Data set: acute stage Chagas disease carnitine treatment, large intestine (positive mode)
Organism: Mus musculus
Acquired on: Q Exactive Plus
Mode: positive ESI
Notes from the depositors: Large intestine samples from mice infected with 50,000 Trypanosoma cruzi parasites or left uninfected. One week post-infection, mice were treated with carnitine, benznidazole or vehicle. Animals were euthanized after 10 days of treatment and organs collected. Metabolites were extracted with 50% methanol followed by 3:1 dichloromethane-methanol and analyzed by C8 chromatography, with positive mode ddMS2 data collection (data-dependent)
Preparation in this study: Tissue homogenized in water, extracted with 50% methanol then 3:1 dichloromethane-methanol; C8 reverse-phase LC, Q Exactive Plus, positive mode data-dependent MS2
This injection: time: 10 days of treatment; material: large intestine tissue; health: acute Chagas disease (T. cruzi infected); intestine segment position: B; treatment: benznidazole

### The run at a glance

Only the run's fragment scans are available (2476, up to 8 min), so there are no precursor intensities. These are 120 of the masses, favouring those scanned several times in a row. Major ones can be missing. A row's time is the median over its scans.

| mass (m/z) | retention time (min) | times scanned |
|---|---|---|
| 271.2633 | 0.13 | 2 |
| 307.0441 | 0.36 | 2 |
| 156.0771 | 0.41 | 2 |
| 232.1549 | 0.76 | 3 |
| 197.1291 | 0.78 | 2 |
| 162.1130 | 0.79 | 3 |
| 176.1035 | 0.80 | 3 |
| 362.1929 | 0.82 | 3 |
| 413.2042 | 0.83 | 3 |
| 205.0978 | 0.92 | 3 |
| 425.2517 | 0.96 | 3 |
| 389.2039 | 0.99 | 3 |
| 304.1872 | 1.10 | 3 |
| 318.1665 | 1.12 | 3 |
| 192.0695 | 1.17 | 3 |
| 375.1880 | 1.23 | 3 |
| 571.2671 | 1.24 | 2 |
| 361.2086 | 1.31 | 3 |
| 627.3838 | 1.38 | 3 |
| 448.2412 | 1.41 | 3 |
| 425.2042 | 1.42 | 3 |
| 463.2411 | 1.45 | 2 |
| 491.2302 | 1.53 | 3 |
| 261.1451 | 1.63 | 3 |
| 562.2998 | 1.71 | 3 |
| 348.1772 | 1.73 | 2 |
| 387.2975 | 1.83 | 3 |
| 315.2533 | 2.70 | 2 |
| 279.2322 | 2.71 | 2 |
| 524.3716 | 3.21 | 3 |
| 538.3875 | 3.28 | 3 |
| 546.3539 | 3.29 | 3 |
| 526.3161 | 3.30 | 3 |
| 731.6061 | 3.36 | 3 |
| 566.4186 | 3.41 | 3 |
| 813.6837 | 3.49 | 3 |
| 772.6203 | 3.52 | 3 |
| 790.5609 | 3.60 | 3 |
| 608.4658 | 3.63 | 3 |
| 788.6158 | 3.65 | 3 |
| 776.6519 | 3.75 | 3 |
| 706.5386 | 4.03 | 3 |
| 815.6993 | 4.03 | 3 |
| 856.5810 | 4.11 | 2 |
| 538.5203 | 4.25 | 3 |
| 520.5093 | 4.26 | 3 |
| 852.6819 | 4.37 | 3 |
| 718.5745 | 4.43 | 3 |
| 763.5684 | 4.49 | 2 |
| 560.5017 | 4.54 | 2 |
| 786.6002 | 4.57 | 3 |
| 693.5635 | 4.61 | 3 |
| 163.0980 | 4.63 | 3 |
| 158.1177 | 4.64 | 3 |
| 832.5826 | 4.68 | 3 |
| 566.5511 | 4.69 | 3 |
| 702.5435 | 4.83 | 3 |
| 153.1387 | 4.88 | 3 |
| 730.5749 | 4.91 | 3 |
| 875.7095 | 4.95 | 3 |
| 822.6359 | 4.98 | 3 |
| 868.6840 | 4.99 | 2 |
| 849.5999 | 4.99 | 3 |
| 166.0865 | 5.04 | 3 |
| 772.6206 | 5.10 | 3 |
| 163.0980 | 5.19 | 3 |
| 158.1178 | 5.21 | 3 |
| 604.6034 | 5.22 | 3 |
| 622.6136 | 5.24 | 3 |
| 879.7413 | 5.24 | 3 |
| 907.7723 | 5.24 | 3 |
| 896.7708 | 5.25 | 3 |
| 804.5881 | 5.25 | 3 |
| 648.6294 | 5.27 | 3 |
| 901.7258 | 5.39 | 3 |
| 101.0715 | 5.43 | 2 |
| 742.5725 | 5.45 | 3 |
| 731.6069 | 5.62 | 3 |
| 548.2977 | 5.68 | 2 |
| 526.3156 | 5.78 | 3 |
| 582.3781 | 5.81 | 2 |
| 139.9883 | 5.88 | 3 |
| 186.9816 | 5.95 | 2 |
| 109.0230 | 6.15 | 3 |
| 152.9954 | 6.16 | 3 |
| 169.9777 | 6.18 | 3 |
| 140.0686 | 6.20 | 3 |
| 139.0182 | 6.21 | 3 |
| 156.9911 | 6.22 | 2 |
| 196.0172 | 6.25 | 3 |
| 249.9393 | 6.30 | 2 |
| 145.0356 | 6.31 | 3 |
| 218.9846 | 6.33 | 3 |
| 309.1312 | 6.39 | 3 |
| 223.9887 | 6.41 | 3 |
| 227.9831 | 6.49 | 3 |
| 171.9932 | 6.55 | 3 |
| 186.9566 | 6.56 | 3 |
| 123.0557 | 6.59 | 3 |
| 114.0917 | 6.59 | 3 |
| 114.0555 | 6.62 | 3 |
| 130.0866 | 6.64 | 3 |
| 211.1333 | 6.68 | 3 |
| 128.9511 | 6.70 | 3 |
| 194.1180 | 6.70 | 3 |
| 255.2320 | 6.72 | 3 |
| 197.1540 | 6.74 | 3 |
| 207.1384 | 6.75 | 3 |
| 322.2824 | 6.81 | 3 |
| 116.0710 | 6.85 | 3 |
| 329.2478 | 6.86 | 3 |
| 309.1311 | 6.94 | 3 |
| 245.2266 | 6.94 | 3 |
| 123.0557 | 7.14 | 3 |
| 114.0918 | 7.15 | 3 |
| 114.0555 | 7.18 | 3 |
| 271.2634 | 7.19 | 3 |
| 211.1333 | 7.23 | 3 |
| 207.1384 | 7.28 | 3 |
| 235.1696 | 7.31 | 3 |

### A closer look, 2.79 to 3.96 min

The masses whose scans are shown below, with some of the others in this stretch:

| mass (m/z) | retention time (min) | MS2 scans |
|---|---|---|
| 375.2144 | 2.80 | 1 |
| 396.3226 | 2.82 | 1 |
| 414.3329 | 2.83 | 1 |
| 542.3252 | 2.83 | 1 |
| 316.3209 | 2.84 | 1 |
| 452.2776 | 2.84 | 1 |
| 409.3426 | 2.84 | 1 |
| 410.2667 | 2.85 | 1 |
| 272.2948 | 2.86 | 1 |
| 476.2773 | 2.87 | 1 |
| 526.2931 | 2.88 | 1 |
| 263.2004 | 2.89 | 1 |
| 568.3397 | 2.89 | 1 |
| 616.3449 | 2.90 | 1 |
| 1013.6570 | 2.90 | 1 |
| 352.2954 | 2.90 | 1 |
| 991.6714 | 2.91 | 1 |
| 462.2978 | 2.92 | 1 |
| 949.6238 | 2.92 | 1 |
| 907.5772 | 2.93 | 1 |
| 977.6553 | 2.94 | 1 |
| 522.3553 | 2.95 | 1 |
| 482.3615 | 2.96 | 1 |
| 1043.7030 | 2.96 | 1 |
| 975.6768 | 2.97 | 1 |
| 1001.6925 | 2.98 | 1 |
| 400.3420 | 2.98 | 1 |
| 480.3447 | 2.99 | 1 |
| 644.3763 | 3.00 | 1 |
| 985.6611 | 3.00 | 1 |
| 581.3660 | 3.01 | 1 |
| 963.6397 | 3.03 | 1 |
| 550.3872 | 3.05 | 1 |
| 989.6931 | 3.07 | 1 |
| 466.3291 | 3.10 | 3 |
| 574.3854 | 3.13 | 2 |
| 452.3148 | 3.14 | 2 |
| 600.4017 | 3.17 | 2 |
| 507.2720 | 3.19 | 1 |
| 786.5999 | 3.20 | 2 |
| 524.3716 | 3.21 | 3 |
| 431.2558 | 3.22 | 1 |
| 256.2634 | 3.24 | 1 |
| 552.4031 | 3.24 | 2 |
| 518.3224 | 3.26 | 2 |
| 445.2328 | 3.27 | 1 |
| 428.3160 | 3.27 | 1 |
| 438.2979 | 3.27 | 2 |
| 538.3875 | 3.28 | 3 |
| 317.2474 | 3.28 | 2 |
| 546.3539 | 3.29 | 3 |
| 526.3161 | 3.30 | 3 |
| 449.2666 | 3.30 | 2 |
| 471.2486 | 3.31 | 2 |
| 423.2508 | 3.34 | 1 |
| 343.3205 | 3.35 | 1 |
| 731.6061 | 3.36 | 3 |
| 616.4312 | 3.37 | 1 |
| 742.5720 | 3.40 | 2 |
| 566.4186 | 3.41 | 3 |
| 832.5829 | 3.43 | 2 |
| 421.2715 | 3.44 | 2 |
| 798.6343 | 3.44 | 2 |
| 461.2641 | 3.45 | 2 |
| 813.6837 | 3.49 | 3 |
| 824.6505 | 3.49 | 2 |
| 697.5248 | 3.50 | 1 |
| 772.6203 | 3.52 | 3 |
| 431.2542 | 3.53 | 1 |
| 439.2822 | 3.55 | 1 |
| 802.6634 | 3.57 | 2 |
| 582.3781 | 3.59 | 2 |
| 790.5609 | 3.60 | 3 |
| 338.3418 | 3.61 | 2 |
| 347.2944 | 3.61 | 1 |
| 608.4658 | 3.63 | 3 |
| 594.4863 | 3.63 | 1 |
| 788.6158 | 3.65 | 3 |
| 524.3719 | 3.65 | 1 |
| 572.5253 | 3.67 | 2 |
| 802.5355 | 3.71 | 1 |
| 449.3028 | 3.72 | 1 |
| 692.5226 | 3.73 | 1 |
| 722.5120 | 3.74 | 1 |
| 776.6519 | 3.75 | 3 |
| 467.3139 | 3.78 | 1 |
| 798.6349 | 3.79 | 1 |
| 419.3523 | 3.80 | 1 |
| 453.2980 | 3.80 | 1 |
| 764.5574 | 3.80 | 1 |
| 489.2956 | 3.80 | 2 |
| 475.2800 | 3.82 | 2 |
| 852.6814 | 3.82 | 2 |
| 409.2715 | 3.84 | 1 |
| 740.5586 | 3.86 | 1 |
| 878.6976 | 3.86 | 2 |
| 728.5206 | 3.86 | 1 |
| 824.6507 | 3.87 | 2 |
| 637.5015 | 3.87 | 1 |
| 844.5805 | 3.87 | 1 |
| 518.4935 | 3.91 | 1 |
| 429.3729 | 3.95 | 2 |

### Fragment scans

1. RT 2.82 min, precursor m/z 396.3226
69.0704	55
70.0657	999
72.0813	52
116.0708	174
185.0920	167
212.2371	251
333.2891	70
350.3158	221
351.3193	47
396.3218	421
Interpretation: Tentative composition C22H42N3O3+. (p = 0.86).
Peaks: 396.3218 C22H42N3O3+ (precursor) | 350.3158 C21H40N3O+ | 212.2371 C14H30N+ | 185.0920 C8H13N2O3+ | 116.0708 C5H10NO2+ | 72.0813 C4H10N+ | 70.0657 C4H8N+ | 69.0704 C5H9+

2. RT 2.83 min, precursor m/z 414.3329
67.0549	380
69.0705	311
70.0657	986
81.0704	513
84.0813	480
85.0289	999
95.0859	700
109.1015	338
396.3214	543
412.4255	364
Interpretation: Tentative composition C22H44N3O4+. (p = 0.81).
Peaks: 396.3214 C22H42N3O3+ | 109.1015 C8H13+ | 95.0859 C7H11+ | 85.0289 C4H5O2+ | 84.0813 C5H10N+ | 81.0704 C6H9+ | 70.0657 C4H8N+ | 69.0705 C5H9+ | 67.0549 C5H7+

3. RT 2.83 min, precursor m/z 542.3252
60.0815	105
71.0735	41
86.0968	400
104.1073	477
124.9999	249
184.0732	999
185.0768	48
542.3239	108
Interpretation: lysophosphatidylcholine; LPC 20:5; C28H48NO7P; [M+H]+. The chain is known only by its carbons and double bonds.
Peaks: 542.3239 C28H49NO7P+ (precursor) | 184.0732 C5H15NO4P+ | 124.9999 C2H6O4P+ | 104.1073 C5H14NO+ | 86.0968 C5H12N+ | 60.0815 C3H10N+

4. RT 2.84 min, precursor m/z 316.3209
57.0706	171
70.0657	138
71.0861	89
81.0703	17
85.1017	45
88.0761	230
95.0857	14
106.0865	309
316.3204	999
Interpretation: Ion formula C19H42NO2+; adduct and structure open. (p = 1.00).
Peaks: 316.3204 C19H42NO2+ (precursor) | 95.0857 C7H11+ | 85.1017 C6H13+ | 81.0703 C6H9+ | 71.0861 C5H11+ | 57.0706 C4H9+

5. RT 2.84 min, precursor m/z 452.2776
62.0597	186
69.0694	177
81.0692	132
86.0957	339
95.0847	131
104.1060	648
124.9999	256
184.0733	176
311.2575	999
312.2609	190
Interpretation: Ion formula C21H43NO7P+; adduct and structure open. (p = 0.99).
Peaks: 311.2575 C19H35O3+ | 184.0733 C5H15NO4P+ | 124.9999 C2H6O4P+ | 86.0957 C5H12N+ | 81.0692 C6H9+ | 69.0694 C5H9+ | 62.0597 C2H8NO+

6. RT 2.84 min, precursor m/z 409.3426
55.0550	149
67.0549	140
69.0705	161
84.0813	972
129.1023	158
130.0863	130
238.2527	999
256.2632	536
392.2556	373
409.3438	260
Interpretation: Tentatively the lipid FA 18:2 amide of lysine (C24H44N2O3, [M+H]+). (p = 0.60).
Peaks: 409.3438 C24H45N2O3+ (precursor) | 256.2632 C16H34NO+ | 238.2527 C16H32N+ | 130.0863 C6H12NO2+ | 129.1023 C6H13N2O+ | 84.0813 C5H10N+ | 69.0705 C5H9+ | 67.0549 C5H7+ | 55.0550 C4H7+

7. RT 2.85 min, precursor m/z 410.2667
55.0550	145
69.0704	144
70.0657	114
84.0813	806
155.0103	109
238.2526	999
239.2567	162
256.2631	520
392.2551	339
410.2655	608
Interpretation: Lipid LPE O-14:1 (C19H40NO6P, [M+H]+); chains and positions are not fixed. (p = 0.91).
Peaks: 410.2655 C19H41NO6P+ (precursor) | 392.2551 C19H39NO5P+ | 256.2631 C16H34NO+ | 238.2526 C16H32N+ | 155.0103 C3H8O5P+ | 84.0813 C5H10N+ | 70.0657 C4H8N+ | 69.0704 C5H9+ | 55.0550 C4H7+

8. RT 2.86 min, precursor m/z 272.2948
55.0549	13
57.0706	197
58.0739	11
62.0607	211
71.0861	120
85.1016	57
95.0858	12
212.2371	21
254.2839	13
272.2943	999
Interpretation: Likely formula C17H37NO ([M+H]+, ion C17H38NO+). (p = 0.98).
Peaks: 272.2943 C17H38NO+ (precursor) | 254.2839 C17H36N+ | 212.2371 C14H30N+ | 95.0858 C7H11+ | 85.1016 C6H13+ | 71.0861 C5H11+ | 62.0607 C2H8NO+ | 57.0706 C4H9+ | 55.0549 C4H7+
Chance of each structure for C17H37NO [M+H]+: CCCCCCCCCCCCCC(C)NCCO (in silico) 0.12 | 2-pentadecoxyethanamine, CCCCCCCCCCCCCCCOCCN 0.10 | none of these 0.78

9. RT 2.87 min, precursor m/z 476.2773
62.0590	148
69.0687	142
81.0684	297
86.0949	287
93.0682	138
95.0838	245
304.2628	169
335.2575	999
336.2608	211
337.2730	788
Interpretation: LPE 18:3, C23H42NO7P, [M+H]+; lysophosphatidylethanolamine by its class-specific fragments. The chain is known only by its carbons and double bonds.
Peaks: 337.2730 C21H37O3+ | 335.2575 C21H35O3+ | 304.2628 C20H34NO+

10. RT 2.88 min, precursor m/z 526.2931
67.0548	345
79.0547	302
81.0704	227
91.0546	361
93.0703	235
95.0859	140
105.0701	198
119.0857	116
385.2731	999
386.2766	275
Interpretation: [M+H]+ of LPE 22:6, C27H44NO7P (rule-based lipid annotation). The chain is known only by its carbons and double bonds.
Peaks: 119.0857 C9H11+ | 105.0701 C8H9+ | 95.0859 C7H11+ | 93.0703 C7H9+ | 91.0546 C7H7+ | 81.0704 C6H9+ | 79.0547 C6H7+ | 67.0548 C5H7+

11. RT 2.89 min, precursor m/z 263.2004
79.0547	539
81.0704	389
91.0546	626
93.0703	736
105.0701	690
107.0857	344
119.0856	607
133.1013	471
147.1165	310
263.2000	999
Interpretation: Ion formula C17H27O2+; adduct and structure open. (p = 1.00).
Peaks: 263.2000 C17H27O2+ (precursor) | 147.1165 C11H15+ | 133.1013 C10H13+ | 119.0856 C9H11+ | 107.0857 C8H11+ | 105.0701 C8H9+ | 93.0703 C7H9+ | 91.0546 C7H7+ | 81.0704 C6H9+ | 79.0547 C6H7+

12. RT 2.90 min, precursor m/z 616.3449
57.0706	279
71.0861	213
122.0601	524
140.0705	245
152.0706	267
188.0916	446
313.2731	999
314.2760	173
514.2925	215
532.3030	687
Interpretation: Likely formula C27H54NO12P ([M+H]+, ion C27H55NO12P+). (p = 0.92). Class: Glycerophospholipids.
Peaks: 532.3030 C26H47NO8P+ | 514.2925 C26H45NO7P+ | 313.2731 C19H37O3+ | 188.0916 C8H14NO4+ | 152.0706 C8H10NO2+ | 140.0705 C7H10NO2+ | 122.0601 C7H8NO+ | 71.0861 C5H11+ | 57.0706 C4H9+
Chance of each structure for C27H54NO12P [M+H]+: CCCCCCCCCCCCCCCC(=O)OCC(O)COP(=O)(O)OCCNCC1(O)OCC(O)C(O)C1O 0.24 | CCCCCCCCCCCCCCCC(=O)OC(CO)COP(=O)(O)OCCNCC1(O)OCC(O)C(O)C1O 0.09 | none of these 0.67

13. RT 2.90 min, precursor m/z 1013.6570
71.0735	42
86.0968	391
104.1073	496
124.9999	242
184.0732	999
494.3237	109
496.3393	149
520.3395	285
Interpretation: Likely the lipid LPC 16:0 (C24H50NO7P, [2M+Na]+). Another ion of the same compound would help confirm this. (p = 0.83).
Peaks: 104.1073 C5H14NO+ | 86.0968 C5H12N+

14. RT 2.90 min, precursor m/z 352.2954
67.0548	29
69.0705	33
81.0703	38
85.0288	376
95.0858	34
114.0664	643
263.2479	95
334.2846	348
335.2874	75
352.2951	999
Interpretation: Likely formula C20H37N3O2 ([M+H]+, ion C20H38N3O2+). (p = 0.77).
Peaks: 352.2951 C20H38N3O2+ (precursor) | 334.2846 C20H36N3O+ | 263.2479 C17H31N2+ | 114.0664 C4H8N3O+ | 95.0858 C7H11+ | 85.0288 C4H5O2+ | 81.0703 C6H9+ | 69.0705 C5H9+ | 67.0548 C5H7+

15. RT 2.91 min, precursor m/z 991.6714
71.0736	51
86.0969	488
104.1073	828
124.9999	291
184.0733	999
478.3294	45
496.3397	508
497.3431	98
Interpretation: Elutes with scan 13, and together they fit one molecule, C24H50NO7P, as [2M+Na]+ there and [2M+H]+ here. That would make the ion C48H101N2O14P2+.
Peaks: 496.3397 C24H51NO7P+ | 478.3294 C24H49NO6P+ | 184.0733 C5H15NO4P+ | 124.9999 C2H6O4P+ | 104.1073 C5H14NO+ | 86.0969 C5H12N+

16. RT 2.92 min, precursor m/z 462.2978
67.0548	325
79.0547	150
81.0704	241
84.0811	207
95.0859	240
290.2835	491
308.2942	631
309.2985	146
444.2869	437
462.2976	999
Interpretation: Ion formula C23H45NO6P+; adduct and structure open. (p = 0.96).
Peaks: 462.2976 C23H45NO6P+ (precursor) | 444.2869 C23H43NO5P+ | 308.2942 C20H38NO+ | 290.2835 C20H36N+ | 95.0859 C7H11+ | 84.0811 C5H10N+ | 81.0704 C6H9+ | 79.0547 C6H7+ | 67.0548 C5H7+

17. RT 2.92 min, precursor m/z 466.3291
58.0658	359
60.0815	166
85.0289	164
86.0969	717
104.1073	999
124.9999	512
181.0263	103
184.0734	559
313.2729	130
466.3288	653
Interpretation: Lipid LPC O-15:1 (C23H48NO6P, [M+H]+); chains and positions are not fixed. (p = 0.96).
Peaks: 466.3288 C23H49NO6P+ (precursor) | 184.0734 C5H15NO4P+ | 181.0263 C5H10O5P+ | 124.9999 C2H6O4P+ | 104.1073 C5H14NO+ | 86.0969 C5H12N+ | 85.0289 C4H5O2+ | 60.0815 C3H10N+ | 58.0658 C3H8N+

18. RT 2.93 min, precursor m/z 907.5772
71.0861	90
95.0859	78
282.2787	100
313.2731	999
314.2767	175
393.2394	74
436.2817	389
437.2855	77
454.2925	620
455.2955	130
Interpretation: Ion formula C42H89N2O14P2+; adduct and structure open. (p = 0.99). Class: Glycerophospholipids.
Peaks: 436.2817 C21H43NO6P+ | 313.2731 C19H37O3+ | 282.2787 C18H36NO+ | 95.0859 C7H11+ | 71.0861 C5H11+

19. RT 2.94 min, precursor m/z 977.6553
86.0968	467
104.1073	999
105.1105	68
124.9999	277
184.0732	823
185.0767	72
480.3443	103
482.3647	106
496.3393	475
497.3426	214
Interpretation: Fragments with one fitting formula: 104.1073 C5H14NO+, 86.0968 C5H12N+.

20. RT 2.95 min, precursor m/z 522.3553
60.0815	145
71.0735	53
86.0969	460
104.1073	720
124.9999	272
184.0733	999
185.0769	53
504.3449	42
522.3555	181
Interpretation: Fragments are those of a lysophosphatidylcholine. Mass fits LPC 18:1, C26H52NO7P, as [M+H]+.
Peaks: 522.3555 C26H53NO7P+ (precursor) | 504.3449 C26H51NO6P+ | 184.0733 C5H15NO4P+ | 124.9999 C2H6O4P+ | 104.1073 C5H14NO+ | 86.0969 C5H12N+ | 60.0815 C3H10N+

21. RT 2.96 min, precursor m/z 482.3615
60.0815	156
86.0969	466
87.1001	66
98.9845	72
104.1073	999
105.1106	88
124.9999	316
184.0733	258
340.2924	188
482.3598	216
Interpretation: [M+H]+ of C24H52NO6P. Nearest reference: LPC O-16:0; the fit is partial. Branching and the place of the chain on the backbone are not determined.
Peaks: 482.3598 C24H53NO6P+ (precursor) | 184.0733 C5H15NO4P+ | 124.9999 C2H6O4P+ | 104.1073 C5H14NO+ | 98.9845 H4O4P+ | 86.0969 C5H12N+ | 60.0815 C3H10N+

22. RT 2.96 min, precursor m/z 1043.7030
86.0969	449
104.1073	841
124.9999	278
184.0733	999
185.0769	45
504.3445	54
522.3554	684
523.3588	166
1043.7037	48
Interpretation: Elutes with scan 20, and the two masses fit one molecule, C26H52NO7P, as [M+H]+ there and [2M+H]+ here. The ion is then C52H105N2O14P2+.
Peaks: 1043.7037 C52H105N2O14P2+ (precursor) | 504.3445 C26H51NO6P+ | 184.0733 C5H15NO4P+ | 124.9999 C2H6O4P+ | 104.1073 C5H14NO+ | 86.0969 C5H12N+

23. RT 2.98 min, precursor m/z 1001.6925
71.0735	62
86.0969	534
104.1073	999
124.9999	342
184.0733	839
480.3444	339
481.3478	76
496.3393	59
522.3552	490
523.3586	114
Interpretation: Fragments with one fitting formula: 104.1073 C5H14NO+, 86.0969 C5H12N+.

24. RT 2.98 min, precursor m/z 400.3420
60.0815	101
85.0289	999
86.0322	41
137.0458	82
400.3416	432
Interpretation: Ion formula C23H46NO4+; adduct and structure open. (p = 1.00).
Peaks: 400.3416 C23H46NO4+ (precursor) | 85.0289 C4H5O2+ | 60.0815 C3H10N+

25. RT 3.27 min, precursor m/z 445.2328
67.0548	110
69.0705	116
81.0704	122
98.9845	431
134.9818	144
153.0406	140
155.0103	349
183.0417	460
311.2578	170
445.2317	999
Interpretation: Fragments with one fitting formula: 81.0704 C6H9+, 69.0705 C5H9+, 67.0548 C5H7+. Ranked ion formulas (unconfirmed): C20H39NaO7P+ 0.38.

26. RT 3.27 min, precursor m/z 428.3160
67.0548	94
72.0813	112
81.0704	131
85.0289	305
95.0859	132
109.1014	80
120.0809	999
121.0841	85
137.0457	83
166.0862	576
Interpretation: Likely formula C27H41NO3 ([M+H]+, ion C27H42NO3+). (p = 0.91).
Peaks: 166.0862 C9H12NO2+ | 120.0809 C8H10N+ | 109.1014 C8H13+ | 95.0859 C7H11+ | 85.0289 C4H5O2+ | 81.0704 C6H9+ | 72.0813 C4H10N+ | 67.0548 C5H7+

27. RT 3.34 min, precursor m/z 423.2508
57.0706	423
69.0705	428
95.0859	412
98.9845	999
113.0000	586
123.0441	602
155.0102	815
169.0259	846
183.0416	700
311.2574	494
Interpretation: Tentatively the lipid LPA 17:1 (C20H39O7P, [M+H]+). (p = 0.54).
Peaks: 311.2574 C19H35O3+ | 183.0416 C5H12O5P+ | 169.0259 C4H10O5P+ | 155.0102 C3H8O5P+ | 123.0441 C7H7O2+ | 113.0000 CH6O4P+ | 98.9845 H4O4P+ | 95.0859 C7H11+ | 69.0705 C5H9+ | 57.0706 C4H9+

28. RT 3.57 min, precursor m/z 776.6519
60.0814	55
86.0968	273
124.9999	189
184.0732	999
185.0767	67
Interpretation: ether phosphatidylcholine; PC O-36:0; C44H90NO7P; [M+H]+. Sum composition; the individual chains are not resolved.
Peaks: 184.0732 C5H15NO4P+ | 124.9999 C2H6O4P+ | 86.0968 C5H12N+ | 60.0814 C3H10N+

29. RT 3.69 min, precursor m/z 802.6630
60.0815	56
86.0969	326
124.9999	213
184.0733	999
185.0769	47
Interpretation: Tentatively the lipid PC O-38:2 (C46H90NO7P, [M+H]+). What was isolated is the M+2 isotope of that ion. (p = 0.59)

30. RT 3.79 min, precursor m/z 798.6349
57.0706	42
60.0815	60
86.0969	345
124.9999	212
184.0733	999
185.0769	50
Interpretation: This mass peaks at the same time as that of scan 28, and the two masses fit one molecule, C44H90NO7P, as [M+H]+ there and [M+Na]+ here. From this scan alone: Likely the lipid PC O-38:3 (C46H88NO7P, [M+H]+). This scan alone may not settle the call. (p = 0.80).
Peaks: 184.0733 C5H15NO4P+ | 124.9999 C2H6O4P+ | 86.0969 C5H12N+ | 60.0815 C3H10N+ | 57.0706 C4H9+

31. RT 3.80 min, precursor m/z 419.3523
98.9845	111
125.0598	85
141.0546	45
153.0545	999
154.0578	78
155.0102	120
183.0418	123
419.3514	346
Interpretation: Tentative composition C27H47O3+. (p = 0.85).
Peaks: 419.3514 C27H47O3+ (precursor) | 153.0545 C8H9O3+ | 141.0546 C7H9O3+ | 125.0598 C7H9O2+

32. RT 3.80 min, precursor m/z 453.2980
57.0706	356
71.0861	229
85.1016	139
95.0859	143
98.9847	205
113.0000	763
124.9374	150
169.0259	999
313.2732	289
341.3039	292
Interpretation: [M+H]+ of C22H45O7P; a weak lead is CCCCCCCCCCCCCCCCCC(=O)OCC(O)COP(=O)(O)OC or something close to it. (p = 0.62). Class: Glycerophospholipids.
Peaks: 313.2732 C19H37O3+ | 169.0259 C4H10O5P+ | 113.0000 CH6O4P+ | 98.9847 H4O4P+ | 95.0859 C7H11+ | 85.1016 C6H13+ | 71.0861 C5H11+ | 57.0706 C4H9+

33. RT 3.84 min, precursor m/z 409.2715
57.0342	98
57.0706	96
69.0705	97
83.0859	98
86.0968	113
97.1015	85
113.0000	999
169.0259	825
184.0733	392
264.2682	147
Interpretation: Fragments with one fitting formula: 97.1015 C7H13+, 86.0968 C5H12N+, 83.0859 C6H11+, 69.0705 C5H9+, 57.0706 C4H9+, 57.0342 C3H5O+.

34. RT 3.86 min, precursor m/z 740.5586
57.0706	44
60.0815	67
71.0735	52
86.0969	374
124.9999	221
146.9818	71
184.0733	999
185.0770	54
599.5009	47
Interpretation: Likely the lipid PC O-34:4 (C42H78NO7P, [M+H]+). (p = 0.86).
Peaks: 184.0733 C5H15NO4P+ | 124.9999 C2H6O4P+ | 86.0969 C5H12N+ | 60.0815 C3H10N+ | 57.0706 C4H9+

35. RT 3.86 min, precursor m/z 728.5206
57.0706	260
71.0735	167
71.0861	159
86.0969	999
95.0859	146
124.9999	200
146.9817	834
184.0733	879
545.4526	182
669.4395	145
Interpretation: Likely formula C38H76NO8P ([M+Na]+, ion C38H76NNaO8P+). (p = 0.79). Class: Glycerophospholipids.
Peaks: 146.9817 C2H5NaO4P+ | 95.0859 C7H11+ | 86.0969 C5H12N+ | 71.0861 C5H11+ | 57.0706 C4H9+

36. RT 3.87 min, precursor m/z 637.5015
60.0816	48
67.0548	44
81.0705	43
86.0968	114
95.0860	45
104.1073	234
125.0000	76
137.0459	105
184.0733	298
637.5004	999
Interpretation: Fragments with one fitting formula: 104.1073 C5H14NO+, 95.0860 C7H11+, 86.0968 C5H12N+, 81.0705 C6H9+, 67.0548 C5H7+, 60.0816 C3H10N+.

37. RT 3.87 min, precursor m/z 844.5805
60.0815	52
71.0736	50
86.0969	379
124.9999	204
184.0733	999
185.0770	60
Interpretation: Tentative composition C47H84NNaO8P+. (p = 0.58).
Peaks: 86.0969 C5H12N+ | 60.0815 C3H10N+

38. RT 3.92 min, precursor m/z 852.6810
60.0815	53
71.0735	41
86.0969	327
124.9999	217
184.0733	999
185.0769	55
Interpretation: Tentatively the lipid PC O-42:4 (C50H94NO7P, [M+H]+). (p = 0.68).
Peaks: 184.0733 C5H15NO4P+ | 124.9999 C2H6O4P+ | 86.0969 C5H12N+ | 60.0815 C3H10N+

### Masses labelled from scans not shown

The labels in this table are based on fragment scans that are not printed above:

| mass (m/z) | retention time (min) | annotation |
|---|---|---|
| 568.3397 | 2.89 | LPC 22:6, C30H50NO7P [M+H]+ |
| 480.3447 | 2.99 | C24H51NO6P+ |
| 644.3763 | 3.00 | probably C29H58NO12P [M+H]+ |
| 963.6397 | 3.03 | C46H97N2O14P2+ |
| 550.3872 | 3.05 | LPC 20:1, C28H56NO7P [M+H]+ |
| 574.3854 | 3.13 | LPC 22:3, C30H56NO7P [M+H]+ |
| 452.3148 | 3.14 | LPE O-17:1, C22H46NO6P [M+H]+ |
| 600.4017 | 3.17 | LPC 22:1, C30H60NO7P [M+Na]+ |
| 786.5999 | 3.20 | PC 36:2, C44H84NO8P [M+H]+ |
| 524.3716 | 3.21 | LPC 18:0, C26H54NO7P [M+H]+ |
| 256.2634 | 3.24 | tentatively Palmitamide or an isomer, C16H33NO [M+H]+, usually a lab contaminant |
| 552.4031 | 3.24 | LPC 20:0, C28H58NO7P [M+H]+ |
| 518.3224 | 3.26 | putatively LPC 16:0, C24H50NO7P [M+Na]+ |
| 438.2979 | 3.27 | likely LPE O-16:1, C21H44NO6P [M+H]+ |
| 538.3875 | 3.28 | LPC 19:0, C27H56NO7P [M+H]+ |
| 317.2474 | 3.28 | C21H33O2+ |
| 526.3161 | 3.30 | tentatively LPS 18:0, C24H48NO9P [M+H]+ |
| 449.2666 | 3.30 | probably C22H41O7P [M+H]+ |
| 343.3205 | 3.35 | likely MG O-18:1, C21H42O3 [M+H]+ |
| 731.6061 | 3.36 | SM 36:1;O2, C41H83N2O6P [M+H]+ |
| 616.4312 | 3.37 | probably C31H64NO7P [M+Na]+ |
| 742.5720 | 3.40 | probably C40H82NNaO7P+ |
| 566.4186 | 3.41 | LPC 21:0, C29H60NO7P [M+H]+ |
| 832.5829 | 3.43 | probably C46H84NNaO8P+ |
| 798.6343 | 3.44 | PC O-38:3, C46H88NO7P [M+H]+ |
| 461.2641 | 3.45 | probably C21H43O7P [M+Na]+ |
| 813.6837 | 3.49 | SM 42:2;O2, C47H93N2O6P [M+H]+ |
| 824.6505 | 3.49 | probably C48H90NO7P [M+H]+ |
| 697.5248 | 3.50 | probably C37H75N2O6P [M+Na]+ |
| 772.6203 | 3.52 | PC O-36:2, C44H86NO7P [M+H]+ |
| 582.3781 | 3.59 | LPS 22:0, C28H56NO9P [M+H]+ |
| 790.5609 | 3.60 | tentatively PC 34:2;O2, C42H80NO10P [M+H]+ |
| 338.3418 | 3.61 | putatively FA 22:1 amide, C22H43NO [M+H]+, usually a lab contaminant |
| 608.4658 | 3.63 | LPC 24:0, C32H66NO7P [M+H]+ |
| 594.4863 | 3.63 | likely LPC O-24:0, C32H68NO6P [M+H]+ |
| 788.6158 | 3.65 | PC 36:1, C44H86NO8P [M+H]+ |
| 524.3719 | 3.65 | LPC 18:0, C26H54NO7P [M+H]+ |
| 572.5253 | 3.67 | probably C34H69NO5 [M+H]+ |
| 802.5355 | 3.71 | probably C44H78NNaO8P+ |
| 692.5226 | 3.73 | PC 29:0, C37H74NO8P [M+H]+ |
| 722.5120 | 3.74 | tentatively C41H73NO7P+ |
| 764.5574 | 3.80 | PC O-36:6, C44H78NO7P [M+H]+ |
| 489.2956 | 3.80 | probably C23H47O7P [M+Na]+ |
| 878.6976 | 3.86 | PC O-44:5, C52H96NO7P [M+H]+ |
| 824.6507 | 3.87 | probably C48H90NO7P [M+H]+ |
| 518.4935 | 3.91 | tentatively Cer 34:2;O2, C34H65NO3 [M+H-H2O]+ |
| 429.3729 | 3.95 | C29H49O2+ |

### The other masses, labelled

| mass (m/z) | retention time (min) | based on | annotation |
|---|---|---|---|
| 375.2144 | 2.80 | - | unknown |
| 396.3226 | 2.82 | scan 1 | tentatively C22H42N3O3+ |
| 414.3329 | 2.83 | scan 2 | tentatively C22H44N3O4+ |
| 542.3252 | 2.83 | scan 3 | LPC 20:5, C28H48NO7P [M+H]+ |
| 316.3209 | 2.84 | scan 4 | C19H42NO2+ |
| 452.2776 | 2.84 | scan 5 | C21H43NO7P+ |
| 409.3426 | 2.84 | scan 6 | tentatively FA 18:2 amide of lysine, C24H44N2O3 [M+H]+ |
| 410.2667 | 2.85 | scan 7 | LPE O-14:1, C19H40NO6P [M+H]+ |
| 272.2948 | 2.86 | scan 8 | probably C17H37NO [M+H]+ |
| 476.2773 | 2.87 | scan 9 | LPE 18:3, C23H42NO7P [M+H]+ |
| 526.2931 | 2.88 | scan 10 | LPE 22:6, C27H44NO7P [M+H]+ |
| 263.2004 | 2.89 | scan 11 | C17H27O2+ |
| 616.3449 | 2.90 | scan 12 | probably C27H54NO12P [M+H]+ |
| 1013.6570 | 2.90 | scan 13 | likely LPC 16:0, C24H50NO7P [2M+Na]+ |
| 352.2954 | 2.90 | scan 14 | probably C20H37N3O2 [M+H]+ |
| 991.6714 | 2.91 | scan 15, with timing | probably [2M+H]+ of the molecule that gives 1013.6570 (likely LPC 16:0) |
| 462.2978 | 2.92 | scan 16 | C23H45NO6P+ |
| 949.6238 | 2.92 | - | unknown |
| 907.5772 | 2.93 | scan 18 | C42H89N2O14P2+ |
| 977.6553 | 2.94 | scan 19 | unknown |
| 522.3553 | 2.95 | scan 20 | LPC 18:1, C26H52NO7P [M+H]+ |
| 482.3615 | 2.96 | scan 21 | tentatively LPC O-16:0 or an isomer, C24H52NO6P [M+H]+ |
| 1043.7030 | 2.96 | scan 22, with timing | probably [2M+H]+ of the molecule that gives 522.3553 (LPC 18:1) |
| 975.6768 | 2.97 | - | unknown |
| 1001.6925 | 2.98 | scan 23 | unknown |
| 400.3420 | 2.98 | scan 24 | C23H46NO4+ |
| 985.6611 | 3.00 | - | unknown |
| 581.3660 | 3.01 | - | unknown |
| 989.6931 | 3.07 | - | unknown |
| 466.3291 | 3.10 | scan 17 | LPC O-15:1, C23H48NO6P [M+H]+ |
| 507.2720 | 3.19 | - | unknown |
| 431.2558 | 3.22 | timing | probably [M+H-H2O]+ of the molecule that gives 449.2666 (C22H41O7P) |
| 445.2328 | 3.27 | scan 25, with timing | probably [M+Na]+ of the molecule that gives 423.2508 (tentatively LPA 17:1) |
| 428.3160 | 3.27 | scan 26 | probably C27H41NO3 [M+H]+ |
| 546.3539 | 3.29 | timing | probably [M+Na]+ of the molecule that gives 524.3716 (LPC 18:0) |
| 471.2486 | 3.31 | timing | probably [M+Na]+ of the molecule that gives 449.2666 (C22H41O7P) |
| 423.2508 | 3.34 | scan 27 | tentatively LPA 17:1, C20H39O7P [M+H]+ |
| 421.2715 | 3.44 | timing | probably [M+H-H2O]+ of the molecule that gives 461.2641 (C21H43O7P) |
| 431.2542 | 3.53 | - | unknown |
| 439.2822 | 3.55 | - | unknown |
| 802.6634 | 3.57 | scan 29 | perhaps an isotope peak of C46H91NO7P+ |
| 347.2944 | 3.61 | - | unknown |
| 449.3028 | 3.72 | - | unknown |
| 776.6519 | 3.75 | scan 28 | PC O-36:0, C44H90NO7P [M+H]+ |
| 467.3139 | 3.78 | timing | probably [M+H]+ of the molecule that gives 489.2956 (C23H47O7P) |
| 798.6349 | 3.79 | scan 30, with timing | likely PC O-38:3, C46H88NO7P [M+H]+, though it may just be [M+Na]+ of the molecule that gives 776.6519 (PC O-36:0) |
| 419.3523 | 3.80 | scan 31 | tentatively C27H47O3+ |
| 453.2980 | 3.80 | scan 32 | tentatively CCCCCCCCCCCCCCCCCC(=O)OCC(O)COP(=O)(O)OC or an isomer, C22H45O7P [M+H]+ |
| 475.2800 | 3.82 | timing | probably [M+Na]+ of the molecule that gives 453.2980 (tentatively CCCCCCCCCCCCCCCCCC(=O)OCC(O)COP(=O)(O)OC or an isomer) |
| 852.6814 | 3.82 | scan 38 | tentatively PC O-42:4, C50H94NO7P [M+H]+ |
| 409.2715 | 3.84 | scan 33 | unknown |
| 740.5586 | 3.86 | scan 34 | likely PC O-34:4, C42H78NO7P [M+H]+ |
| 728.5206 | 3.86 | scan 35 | probably C38H76NO8P [M+Na]+ |
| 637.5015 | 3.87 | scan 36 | unknown |
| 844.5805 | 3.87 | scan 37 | tentatively C47H84NNaO8P+ |

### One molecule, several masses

- At 2.90 min, 2 masses probably come from one molecule, likely LPC 16:0 (C24H50NO7P): 1013.6570 [2M+Na]+ and 991.6714 [2M+H]+.
- At 2.95 min, 2 masses probably come from one molecule, LPC 18:1 (C26H52NO7P): 522.3553 [M+H]+ and 1043.7030 [2M+H]+.
- At 3.21 min, 2 masses probably come from one molecule, LPC 18:0 (C26H54NO7P): 524.3716 [M+H]+ and 546.3539 [M+Na]+.
- At 3.30 min, 3 masses probably come from one molecule, C22H41O7P: 449.2666 [M+H]+, 471.2486 [M+Na]+ and 431.2558 [M+H-H2O]+.
- At 3.34 min, 2 masses probably come from one molecule, tentatively LPA 17:1 (C20H39O7P): 423.2508 [M+H]+ and 445.2328 [M+Na]+.
- At 3.45 min, 2 masses probably come from one molecule, C21H43O7P: 461.2641 [M+Na]+ and 421.2715 [M+H-H2O]+.
- At 3.80 min, 2 masses probably come from one molecule, tentatively CCCCCCCCCCCCCCCCCC(=O)OCC(O)COP(=O)(O)OC or an isomer (C22H45O7P): 453.2980 [M+H]+ and 475.2800 [M+Na]+.
- At 3.80 min, 2 masses probably come from one molecule, C23H47O7P: 489.2956 [M+Na]+ and 467.3139 [M+H]+.